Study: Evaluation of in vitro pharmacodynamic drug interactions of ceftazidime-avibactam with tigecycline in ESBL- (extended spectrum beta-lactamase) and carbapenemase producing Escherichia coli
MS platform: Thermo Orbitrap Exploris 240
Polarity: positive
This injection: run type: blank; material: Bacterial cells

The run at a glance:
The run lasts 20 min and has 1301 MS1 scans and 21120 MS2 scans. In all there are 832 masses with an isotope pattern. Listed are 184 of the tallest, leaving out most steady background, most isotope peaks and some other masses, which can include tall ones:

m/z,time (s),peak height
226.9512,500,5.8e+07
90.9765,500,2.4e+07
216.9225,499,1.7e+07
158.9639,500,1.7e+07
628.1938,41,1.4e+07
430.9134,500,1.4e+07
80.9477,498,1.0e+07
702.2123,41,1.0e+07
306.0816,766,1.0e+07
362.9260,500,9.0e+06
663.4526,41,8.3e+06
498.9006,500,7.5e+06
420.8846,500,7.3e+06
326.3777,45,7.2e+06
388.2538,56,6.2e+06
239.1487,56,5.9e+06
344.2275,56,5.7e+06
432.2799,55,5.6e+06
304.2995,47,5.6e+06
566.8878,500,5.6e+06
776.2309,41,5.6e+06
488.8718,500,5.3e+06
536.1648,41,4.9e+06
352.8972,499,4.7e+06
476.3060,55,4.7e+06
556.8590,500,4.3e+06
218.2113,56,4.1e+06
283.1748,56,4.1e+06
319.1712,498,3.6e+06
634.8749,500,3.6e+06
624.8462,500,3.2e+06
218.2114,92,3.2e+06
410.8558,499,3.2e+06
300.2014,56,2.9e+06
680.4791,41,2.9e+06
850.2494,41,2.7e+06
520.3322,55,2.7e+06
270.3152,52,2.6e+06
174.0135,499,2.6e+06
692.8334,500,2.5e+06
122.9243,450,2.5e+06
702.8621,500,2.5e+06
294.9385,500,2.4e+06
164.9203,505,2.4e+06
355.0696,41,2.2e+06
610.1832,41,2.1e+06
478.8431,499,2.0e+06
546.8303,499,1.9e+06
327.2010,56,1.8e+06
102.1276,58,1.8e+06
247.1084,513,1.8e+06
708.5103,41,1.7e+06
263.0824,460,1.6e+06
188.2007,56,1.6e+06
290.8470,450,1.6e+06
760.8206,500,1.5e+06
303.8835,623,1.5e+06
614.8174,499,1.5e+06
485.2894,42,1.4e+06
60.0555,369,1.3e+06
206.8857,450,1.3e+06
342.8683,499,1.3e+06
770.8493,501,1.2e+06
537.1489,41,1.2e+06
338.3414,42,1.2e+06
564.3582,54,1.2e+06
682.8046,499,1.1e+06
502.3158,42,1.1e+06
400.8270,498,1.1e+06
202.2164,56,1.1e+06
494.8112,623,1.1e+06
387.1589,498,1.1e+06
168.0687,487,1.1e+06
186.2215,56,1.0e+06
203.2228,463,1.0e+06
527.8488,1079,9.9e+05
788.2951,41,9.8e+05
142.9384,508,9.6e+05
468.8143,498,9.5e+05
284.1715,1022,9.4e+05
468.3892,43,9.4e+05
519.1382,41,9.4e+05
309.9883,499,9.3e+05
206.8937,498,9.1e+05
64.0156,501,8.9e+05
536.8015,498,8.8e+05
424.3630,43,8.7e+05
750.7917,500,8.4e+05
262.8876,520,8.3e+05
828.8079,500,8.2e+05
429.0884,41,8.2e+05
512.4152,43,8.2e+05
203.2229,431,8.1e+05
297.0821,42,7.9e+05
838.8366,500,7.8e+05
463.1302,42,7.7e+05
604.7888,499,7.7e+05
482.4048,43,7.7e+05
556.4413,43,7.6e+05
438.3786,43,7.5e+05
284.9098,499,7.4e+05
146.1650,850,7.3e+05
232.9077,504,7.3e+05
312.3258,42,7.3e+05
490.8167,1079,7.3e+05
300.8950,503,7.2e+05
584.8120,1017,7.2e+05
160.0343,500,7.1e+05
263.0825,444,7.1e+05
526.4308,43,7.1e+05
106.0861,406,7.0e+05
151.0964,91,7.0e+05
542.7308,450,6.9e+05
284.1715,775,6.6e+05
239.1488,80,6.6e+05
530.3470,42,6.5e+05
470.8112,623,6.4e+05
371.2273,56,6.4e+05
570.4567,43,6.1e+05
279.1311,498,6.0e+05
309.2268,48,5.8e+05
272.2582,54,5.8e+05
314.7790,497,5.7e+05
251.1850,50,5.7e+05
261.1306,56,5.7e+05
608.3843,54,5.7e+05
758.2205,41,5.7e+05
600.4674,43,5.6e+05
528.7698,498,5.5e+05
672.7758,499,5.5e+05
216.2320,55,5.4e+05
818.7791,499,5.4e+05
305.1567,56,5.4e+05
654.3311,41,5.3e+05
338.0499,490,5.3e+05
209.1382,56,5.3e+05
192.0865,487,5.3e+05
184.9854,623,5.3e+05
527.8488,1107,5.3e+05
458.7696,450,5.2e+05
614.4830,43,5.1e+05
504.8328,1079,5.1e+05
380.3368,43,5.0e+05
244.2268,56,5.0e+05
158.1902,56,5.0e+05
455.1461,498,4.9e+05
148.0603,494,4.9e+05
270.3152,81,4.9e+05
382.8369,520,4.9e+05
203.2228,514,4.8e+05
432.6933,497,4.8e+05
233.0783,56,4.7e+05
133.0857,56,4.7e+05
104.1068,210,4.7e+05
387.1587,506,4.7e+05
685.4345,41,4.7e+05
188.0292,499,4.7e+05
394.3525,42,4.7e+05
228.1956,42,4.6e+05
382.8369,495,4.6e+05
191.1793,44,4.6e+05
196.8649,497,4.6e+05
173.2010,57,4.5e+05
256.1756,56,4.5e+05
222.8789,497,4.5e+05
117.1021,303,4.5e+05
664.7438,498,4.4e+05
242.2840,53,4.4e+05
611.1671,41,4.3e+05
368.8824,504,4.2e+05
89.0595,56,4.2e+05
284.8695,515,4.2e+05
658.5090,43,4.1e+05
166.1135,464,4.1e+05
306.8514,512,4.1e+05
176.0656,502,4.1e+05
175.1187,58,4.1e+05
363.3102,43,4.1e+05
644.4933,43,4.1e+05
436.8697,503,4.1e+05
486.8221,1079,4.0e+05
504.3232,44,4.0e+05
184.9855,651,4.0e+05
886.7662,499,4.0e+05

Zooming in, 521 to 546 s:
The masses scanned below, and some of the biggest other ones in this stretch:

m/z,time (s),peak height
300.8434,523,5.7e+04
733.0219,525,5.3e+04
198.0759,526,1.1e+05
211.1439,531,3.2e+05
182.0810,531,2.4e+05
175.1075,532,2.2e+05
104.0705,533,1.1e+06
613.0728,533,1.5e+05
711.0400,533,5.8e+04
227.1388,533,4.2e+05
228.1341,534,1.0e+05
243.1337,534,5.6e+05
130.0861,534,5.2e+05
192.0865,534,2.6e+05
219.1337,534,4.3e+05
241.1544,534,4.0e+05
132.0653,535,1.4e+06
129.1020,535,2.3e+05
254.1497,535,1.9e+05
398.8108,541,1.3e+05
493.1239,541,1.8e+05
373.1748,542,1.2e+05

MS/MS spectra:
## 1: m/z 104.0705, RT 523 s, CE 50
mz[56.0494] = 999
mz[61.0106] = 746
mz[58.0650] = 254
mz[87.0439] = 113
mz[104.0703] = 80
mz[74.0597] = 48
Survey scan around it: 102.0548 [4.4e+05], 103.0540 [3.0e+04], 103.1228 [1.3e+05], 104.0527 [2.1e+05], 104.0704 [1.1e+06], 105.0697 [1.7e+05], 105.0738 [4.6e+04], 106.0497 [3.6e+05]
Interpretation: C4H10NO2+; most likely C4H9NO2 as [M+H]+. No structure assigned.
Structure candidates for C4H9NO2 [M+H]+, most likely first:
- (3-aminooxetan-3-yl)methanol, NC1(CO)COC1 11%
- something else 89%
Annotated peaks:
- 104.0703 precursor
- 87.0439 C4H7O2+ (NH3 lost)
- 74.0597 C3H8NO+ (CH2O lost)
- 58.0650 C3H8N+ (CH2O2 lost)
- 56.0494 C3H6N+ (CH4O2 lost)

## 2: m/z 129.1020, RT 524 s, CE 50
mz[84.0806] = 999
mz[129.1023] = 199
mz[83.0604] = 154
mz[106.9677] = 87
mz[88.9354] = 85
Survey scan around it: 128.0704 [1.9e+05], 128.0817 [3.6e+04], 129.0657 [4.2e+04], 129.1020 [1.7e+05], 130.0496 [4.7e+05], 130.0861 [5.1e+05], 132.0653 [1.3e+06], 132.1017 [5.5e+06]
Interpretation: C6H13N2O+; most likely C6H12N2O as [M+H]+. No structure assigned. Class: Carboxylic acids and derivatives.
Structure candidates for C6H12N2O [M+H]+, most likely first:
- NC1CCCCNC1=O 13%
- something else 87%
Annotated peaks:
- 129.1023 precursor
- 84.0806 C5H10N+ (CH3NO lost)
- 83.0604 C4H7N2+ (C2H6O lost)

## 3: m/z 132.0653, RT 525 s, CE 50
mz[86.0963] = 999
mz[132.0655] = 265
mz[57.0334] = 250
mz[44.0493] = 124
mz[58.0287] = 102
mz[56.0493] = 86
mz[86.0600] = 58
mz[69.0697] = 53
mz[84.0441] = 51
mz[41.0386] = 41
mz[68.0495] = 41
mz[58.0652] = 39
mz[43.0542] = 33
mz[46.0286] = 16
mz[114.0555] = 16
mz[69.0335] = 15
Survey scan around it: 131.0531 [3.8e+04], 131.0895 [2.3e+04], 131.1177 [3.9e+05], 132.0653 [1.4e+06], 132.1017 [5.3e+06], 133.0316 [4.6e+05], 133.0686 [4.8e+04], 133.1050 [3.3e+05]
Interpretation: The ion is C5H10NO3+. Much of the strong signal is not assigned to this ion. The spectrum may be mixed.

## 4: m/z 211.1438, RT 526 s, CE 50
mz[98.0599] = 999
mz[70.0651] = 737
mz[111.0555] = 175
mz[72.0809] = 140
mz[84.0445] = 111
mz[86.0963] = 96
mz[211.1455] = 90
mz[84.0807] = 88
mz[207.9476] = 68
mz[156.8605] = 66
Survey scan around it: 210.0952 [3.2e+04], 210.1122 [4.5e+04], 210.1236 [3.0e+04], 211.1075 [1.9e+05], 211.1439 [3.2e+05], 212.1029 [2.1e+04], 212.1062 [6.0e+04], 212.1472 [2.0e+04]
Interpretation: The ion is C11H19N2O2+. Class: Carboxylic acids and derivatives.
Annotated peaks:
- 211.1455 precursor
- 111.0555 C5H7N2O+
- 98.0599 C5H8NO+
- 86.0963 C5H12N+
- 84.0807 C5H10N+
- 84.0445 C4H6NO+
- 72.0809 C4H10N+
- 70.0651 C4H8N+

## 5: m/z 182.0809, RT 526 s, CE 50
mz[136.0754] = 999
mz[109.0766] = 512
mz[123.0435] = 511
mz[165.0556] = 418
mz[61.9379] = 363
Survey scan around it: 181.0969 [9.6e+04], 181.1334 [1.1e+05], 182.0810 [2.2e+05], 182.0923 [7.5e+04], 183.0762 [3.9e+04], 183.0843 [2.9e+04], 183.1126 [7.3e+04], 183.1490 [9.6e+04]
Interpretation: C9H12NO3+; most likely C9H11NO3 as [M+H]+. No structure assigned.
Structure candidates for C9H11NO3 [M+H]+, most likely first:
- Tyrosine, NC(Cc1ccc(O)cc1)C(=O)O 32%
- 2-[(2-hydroxyphenyl)methylamino]acetic acid, O=C(O)CNCc1ccccc1O 7%
- o-Tyrosine, NC(Cc1ccccc1O)C(=O)O 5%
- something else 56%
Annotated peaks:
- 136.0754 C8H10NO+ (CH2O2 lost)
- 123.0435 C7H7O2+ (C2H5NO lost)

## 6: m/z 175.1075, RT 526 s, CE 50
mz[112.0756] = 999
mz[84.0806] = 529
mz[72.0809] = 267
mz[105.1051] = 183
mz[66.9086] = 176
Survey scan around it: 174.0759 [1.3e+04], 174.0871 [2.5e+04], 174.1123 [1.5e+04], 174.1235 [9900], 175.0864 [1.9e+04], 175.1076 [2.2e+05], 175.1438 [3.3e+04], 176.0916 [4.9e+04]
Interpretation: C7H15N2O3+; most likely C7H14N2O3 as [M+H]+. No structure assigned. Class: Carboxylic acids and derivatives.
Structure candidates for C7H14N2O3 [M+H]+, most likely first:
- N-epsilon-Formyl-L-lysine, NC(CCCCNC=O)C(=O)O 31%
- something else 69%
Annotated peaks:
- 112.0756 C6H10NO+ (CH5NO2 lost)
- 84.0806 C5H10N+ (C2H5NO3 lost)
- 72.0809 C4H10N+

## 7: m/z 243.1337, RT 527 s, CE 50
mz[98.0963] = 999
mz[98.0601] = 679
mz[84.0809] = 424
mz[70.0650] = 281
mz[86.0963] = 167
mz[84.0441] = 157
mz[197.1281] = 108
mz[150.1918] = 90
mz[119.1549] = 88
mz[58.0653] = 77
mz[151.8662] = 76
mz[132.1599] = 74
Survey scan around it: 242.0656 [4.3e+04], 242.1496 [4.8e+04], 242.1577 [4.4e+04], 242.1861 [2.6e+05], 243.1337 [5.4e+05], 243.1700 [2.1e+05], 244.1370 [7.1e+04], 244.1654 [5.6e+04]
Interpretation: The ion is C11H19N2O4+.
Annotated peaks:
- 197.1281 C10H17N2O2+ (CH2O2 lost)
- 98.0963 C6H12N+
- 98.0601 C5H8NO+
- 86.0963 C5H12N+
- 84.0809 C5H10N+
- 84.0441 C4H6NO+
- 70.0650 C4H8N+
- 58.0653 C3H8N+

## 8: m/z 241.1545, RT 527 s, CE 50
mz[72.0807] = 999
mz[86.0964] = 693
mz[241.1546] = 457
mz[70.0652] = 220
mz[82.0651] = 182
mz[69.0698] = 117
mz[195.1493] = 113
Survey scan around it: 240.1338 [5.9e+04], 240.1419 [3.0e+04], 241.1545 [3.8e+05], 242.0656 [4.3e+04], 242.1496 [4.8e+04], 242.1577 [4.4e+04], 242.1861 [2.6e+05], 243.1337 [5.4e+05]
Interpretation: The ion is C12H21N2O3+. Class: Carboxylic acids and derivatives.
Annotated peaks:
- 241.1546 precursor
- 195.1493 C11H19N2O+ (CH2O2 lost)
- 86.0964 C5H12N+
- 82.0651 C5H8N+
- 72.0807 C4H10N+
- 70.0652 C4H8N+
- 69.0698 C5H9+

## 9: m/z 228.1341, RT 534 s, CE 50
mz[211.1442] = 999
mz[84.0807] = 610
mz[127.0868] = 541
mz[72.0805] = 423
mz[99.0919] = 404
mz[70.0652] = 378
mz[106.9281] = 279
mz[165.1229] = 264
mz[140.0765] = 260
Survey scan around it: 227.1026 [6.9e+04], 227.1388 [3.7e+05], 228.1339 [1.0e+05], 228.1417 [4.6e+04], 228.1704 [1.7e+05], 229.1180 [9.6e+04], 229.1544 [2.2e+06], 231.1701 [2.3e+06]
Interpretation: The ion is C10H18N3O3+. Another ion of the same compound would help confirm this. The spectrum may be mixed.
Annotated peaks:
- 127.0868 C6H11N2O+
- 99.0919 C5H11N2+
- 84.0807 C5H10N+
- 72.0805 C4H10N+
- 70.0652 C4H8N+

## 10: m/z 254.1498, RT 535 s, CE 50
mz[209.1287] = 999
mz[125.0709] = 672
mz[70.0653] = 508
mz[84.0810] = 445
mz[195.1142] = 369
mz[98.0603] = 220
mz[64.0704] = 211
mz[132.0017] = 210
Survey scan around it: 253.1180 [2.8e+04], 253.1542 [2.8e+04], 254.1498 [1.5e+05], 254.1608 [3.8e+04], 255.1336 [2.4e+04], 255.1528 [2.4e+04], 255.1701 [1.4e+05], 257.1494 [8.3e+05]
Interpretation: The ion is C12H20N3O3+. Class: Carboxylic acids and derivatives.
Annotated peaks:
- 209.1287 C11H17N2O2+ (CH3NO lost)
- 125.0709 C6H9N2O+
- 98.0603 C5H8NO+
- 84.0810 C5H10N+
- 70.0653 C4H8N+

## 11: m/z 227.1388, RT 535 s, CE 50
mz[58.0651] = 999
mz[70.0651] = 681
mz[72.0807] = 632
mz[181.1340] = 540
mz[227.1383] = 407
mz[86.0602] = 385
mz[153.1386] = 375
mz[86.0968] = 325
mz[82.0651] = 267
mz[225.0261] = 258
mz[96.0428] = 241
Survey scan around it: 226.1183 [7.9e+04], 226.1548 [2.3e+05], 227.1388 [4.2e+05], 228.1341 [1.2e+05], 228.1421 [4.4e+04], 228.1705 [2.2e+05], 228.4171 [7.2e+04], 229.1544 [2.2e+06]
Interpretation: C11H19N2O3+; most likely C11H18N2O3 as [M+H]+. No structure assigned. Class: Carboxylic acids and derivatives.
Structure candidates for C11H18N2O3 [M+H]+, most likely first:
- cyclo(L-Leu-L-4-Hyp), CC(C)CC1NC(=O)C2CC(O)CN2C1=O 12%
- CC(C)CC1NC(=O)C2C(O)CCN2C1=O 10%
- CCC(C)C1NC(=O)C2C(O)CCN2C1=O 7%
- CCC(C)C1NC(=O)C2CCC(O)N2C1=O 4%
- Staphyloamide A, CCC(C)C1NC(=O)C2(O)CCCN2C1=O 4%
- something else 63%
Annotated peaks:
- 227.1383 precursor
- 181.1340 C10H17N2O+ (CH2O2 lost)
- 153.1386 C9H17N2+ (C2H2O3 lost)
- 86.0968 C5H12N+
- 86.0602 C4H8NO+
- 82.0651 C5H8N+
- 72.0807 C4H10N+
- 70.0651 C4H8N+
- 58.0651 C3H8N+

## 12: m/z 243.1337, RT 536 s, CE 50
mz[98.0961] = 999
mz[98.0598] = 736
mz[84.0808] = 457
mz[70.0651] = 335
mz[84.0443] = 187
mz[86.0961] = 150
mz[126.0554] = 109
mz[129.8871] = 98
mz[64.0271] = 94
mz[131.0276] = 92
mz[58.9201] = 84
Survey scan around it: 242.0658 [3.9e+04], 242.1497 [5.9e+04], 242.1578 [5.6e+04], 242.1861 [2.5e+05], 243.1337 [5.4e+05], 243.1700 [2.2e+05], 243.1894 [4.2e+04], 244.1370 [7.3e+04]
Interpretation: The ion is C11H19N2O4+.
Annotated peaks:
- 126.0554 C6H8NO2+
- 98.0961 C6H12N+
- 98.0598 C5H8NO+
- 86.0961 C5H12N+
- 84.0808 C5H10N+
- 84.0443 C4H6NO+
- 70.0651 C4H8N+

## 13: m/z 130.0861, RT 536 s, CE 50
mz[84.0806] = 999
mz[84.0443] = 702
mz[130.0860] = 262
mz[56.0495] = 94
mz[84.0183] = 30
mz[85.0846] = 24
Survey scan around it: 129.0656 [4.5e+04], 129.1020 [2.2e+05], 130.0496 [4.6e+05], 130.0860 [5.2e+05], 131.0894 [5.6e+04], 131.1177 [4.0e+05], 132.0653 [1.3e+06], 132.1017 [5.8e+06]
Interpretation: Tentatively Pipecolic acid, O=C(O)C1CCCCN1 (C6H11NO2, [M+H]+). Class: Carboxylic acids and derivatives.
Structure candidates for C6H11NO2 [M+H]+, most likely first:
- Pipecolic acid, O=C(O)C1CCCCN1 70%
- something else 30%
Annotated peaks:
- 130.0860 precursor
- 84.0806 C5H10N+ (CH2O2 lost)
- 84.0443 C4H6NO+ (C2H6O lost)
- 56.0495 C3H6N+ (C3H6O2 lost)

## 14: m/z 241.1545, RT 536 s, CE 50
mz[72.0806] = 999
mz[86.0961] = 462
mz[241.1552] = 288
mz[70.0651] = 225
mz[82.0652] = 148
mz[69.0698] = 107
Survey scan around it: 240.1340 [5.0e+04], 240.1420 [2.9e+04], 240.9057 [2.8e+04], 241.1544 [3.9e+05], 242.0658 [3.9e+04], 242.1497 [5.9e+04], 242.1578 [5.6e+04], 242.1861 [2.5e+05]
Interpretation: The ion is C12H21N2O3+. Class: Carboxylic acids and derivatives.
Annotated peaks:
- 241.1552 precursor
- 86.0961 C5H12N+
- 82.0652 C5H8N+
- 72.0806 C4H10N+
- 70.0651 C4H8N+
- 69.0698 C5H9+

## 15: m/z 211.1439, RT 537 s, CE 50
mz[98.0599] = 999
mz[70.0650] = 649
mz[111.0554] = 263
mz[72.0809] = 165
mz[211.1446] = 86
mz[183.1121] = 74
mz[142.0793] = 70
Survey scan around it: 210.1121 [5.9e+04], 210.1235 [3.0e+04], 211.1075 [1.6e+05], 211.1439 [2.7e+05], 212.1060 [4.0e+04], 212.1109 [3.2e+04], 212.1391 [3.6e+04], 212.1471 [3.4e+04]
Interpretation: The ion is C11H19N2O2+. Class: Carboxylic acids and derivatives.
Annotated peaks:
- 211.1446 precursor
- 183.1121 C9H15N2O2+ (C2H4 lost)
- 111.0554 C5H7N2O+
- 98.0599 C5H8NO+
- 72.0809 C4H10N+
- 70.0650 C4H8N+

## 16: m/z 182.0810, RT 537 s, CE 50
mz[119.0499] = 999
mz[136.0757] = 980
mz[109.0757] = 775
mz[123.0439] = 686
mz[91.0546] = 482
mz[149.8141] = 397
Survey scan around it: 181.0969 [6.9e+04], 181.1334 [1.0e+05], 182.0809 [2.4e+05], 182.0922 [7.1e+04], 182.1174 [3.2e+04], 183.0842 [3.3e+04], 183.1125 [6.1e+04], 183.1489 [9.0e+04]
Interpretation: C9H11NO3, seen as [M+H]+; assigned to Tyrosine, NC(Cc1ccc(O)cc1)C(=O)O. Class: Carboxylic acids and derivatives.
Structure candidates for C9H11NO3 [M+H]+, most likely first:
- Tyrosine, NC(Cc1ccc(O)cc1)C(=O)O 91%
- something else 9%
Annotated peaks:
- 136.0757 C8H10NO+ tyrosine immonium
- 123.0439 C7H7O2+ (C2H5NO lost)
- 119.0499 C8H7O+ (CH5NO2 lost)
- 91.0546 C7H7+ benzyl/tropylium

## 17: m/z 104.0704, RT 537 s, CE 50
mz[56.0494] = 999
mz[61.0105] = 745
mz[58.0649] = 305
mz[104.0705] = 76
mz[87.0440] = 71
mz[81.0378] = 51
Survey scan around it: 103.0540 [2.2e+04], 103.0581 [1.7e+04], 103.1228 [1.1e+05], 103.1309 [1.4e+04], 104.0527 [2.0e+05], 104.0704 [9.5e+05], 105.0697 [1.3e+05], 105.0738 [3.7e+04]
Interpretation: C4H10NO2+; most likely C4H9NO2 as [M+H]+. No structure assigned.
Structure candidates for C4H9NO2 [M+H]+, most likely first:
- (3-aminooxetan-3-yl)methanol, NC1(CO)COC1 11%
- something else 89%
Annotated peaks:
- 104.0705 precursor
- 87.0440 C4H7O2+ (NH3 lost)
- 58.0649 C3H8N+ (CH2O2 lost)
- 56.0494 C3H6N+ (CH4O2 lost)

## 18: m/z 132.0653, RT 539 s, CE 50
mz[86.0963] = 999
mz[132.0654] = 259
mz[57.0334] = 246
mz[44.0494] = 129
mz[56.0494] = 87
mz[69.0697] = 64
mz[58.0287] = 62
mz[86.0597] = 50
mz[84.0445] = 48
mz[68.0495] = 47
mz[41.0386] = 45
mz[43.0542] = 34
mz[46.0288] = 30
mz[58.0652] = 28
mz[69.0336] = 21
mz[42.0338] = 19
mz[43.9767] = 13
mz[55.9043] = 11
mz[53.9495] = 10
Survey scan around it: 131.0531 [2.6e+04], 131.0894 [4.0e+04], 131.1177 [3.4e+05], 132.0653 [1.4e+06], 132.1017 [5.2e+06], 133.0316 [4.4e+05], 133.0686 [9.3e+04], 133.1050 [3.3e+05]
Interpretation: The ion is C5H10NO3+. Much of the strong signal is not assigned to this ion. The spectrum may be mixed.

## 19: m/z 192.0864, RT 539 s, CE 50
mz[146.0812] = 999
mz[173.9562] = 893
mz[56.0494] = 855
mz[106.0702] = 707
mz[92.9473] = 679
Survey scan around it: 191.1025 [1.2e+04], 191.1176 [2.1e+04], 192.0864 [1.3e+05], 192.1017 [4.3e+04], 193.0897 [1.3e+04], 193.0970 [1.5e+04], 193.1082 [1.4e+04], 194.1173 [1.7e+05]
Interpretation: The ion is C7H14NO5+.

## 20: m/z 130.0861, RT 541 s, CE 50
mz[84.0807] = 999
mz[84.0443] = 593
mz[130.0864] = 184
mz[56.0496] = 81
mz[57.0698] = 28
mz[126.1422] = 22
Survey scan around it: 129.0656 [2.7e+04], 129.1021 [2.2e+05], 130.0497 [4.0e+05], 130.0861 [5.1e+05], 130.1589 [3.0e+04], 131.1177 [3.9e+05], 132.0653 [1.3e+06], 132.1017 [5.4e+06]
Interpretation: The ion is C6H12NO2+. Class: Carboxylic acids and derivatives.
Annotated peaks:
- 130.0864 precursor
- 84.0807 C5H10N+ (CH2O2 lost)
- 84.0443 C4H6NO+ (C2H6O lost)
- 56.0496 C3H6N+ (C3H6O2 lost)

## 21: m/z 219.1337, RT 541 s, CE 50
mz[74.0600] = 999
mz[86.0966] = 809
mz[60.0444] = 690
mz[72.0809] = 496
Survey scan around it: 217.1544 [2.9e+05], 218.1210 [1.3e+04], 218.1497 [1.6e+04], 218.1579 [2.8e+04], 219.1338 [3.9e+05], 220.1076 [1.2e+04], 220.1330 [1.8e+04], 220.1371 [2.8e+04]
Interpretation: C9H19N2O4+; most likely C9H18N2O4 as [M+H]+. No structure assigned. Class: Carboxylic acids and derivatives.
Annotated peaks:
- 86.0966 C5H12N+
- 74.0600 C3H8NO+
- 72.0809 C4H10N+
- 60.0444 C2H6NO+

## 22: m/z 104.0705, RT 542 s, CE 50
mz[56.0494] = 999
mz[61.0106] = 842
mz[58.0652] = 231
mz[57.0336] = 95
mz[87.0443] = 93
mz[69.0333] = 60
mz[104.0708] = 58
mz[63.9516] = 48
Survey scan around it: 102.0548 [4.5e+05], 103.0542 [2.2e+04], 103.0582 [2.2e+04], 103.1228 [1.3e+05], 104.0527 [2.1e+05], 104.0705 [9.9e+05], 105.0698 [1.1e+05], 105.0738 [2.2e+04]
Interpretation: C4H10NO2+; most likely C4H9NO2 as [M+H]+. No structure assigned.
Structure candidates for C4H9NO2 [M+H]+, most likely first:
- (3-aminooxetan-3-yl)methanol, NC1(CO)COC1 11%
- something else 89%
Annotated peaks:
- 104.0708 precursor
- 87.0443 C4H7O2+ (NH3 lost)
- 69.0333 C4H5O+ (H2O + NH3 lost)
- 58.0652 C3H8N+ (CH2O2 lost)
- 57.0336 C3H5O+ (CH5NO lost)
- 56.0494 C3H6N+ (CH4O2 lost)

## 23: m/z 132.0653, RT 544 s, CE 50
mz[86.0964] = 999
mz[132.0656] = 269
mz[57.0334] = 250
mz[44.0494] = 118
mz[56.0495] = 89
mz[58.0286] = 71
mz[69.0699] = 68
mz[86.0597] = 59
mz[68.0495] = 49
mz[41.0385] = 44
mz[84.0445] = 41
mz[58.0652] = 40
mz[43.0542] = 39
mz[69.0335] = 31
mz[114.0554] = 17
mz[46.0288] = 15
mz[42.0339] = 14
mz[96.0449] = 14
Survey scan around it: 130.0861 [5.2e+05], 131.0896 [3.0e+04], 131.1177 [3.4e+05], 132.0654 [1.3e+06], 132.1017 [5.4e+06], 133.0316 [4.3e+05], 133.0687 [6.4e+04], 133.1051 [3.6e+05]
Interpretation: The ion is C5H10NO3+. Much of the strong signal is not assigned to this ion. The spectrum may be mixed.

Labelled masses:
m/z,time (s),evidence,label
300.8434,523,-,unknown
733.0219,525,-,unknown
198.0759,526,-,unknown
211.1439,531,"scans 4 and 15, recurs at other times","C11H19N2O2+ (perhaps background, or a peak's tail)"
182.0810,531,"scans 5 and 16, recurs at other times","Tyrosine, C9H11NO3 [M+H]+ (perhaps background, or a peak's tail)"
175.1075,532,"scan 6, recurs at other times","probably C7H14N2O3 [M+H]+ (perhaps background, or a peak's tail)"
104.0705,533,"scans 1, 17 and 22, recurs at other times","probably C4H9NO2 [M+H]+ (perhaps background, or a peak's tail)"
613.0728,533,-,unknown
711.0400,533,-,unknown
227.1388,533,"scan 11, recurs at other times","probably C11H18N2O3 [M+H]+ (perhaps background, or a peak's tail)"
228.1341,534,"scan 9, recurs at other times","probably C10H18N3O3+ (the spectrum may be mixed) (perhaps background, or a peak's tail)"
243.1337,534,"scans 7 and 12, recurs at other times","C11H19N2O4+ (perhaps background, or a peak's tail)"
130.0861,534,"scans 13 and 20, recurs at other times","tentatively Pipecolic acid, C6H11NO2 [M+H]+ (perhaps background, or a peak's tail)"
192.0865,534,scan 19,probably C7H14NO5+
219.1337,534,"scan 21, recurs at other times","probably C9H18N2O4 [M+H]+ (perhaps background, or a peak's tail)"
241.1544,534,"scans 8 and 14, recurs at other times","C12H21N2O3+ (perhaps background, or a peak's tail)"
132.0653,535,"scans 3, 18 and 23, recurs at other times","probably C5H10NO3+ (the spectrum may be mixed) (perhaps background, or a peak's tail)"
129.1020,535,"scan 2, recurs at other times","probably C6H12N2O [M+H]+ (perhaps background, or a peak's tail)"
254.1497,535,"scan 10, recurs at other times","C12H20N3O3+ (perhaps background, or a peak's tail)"
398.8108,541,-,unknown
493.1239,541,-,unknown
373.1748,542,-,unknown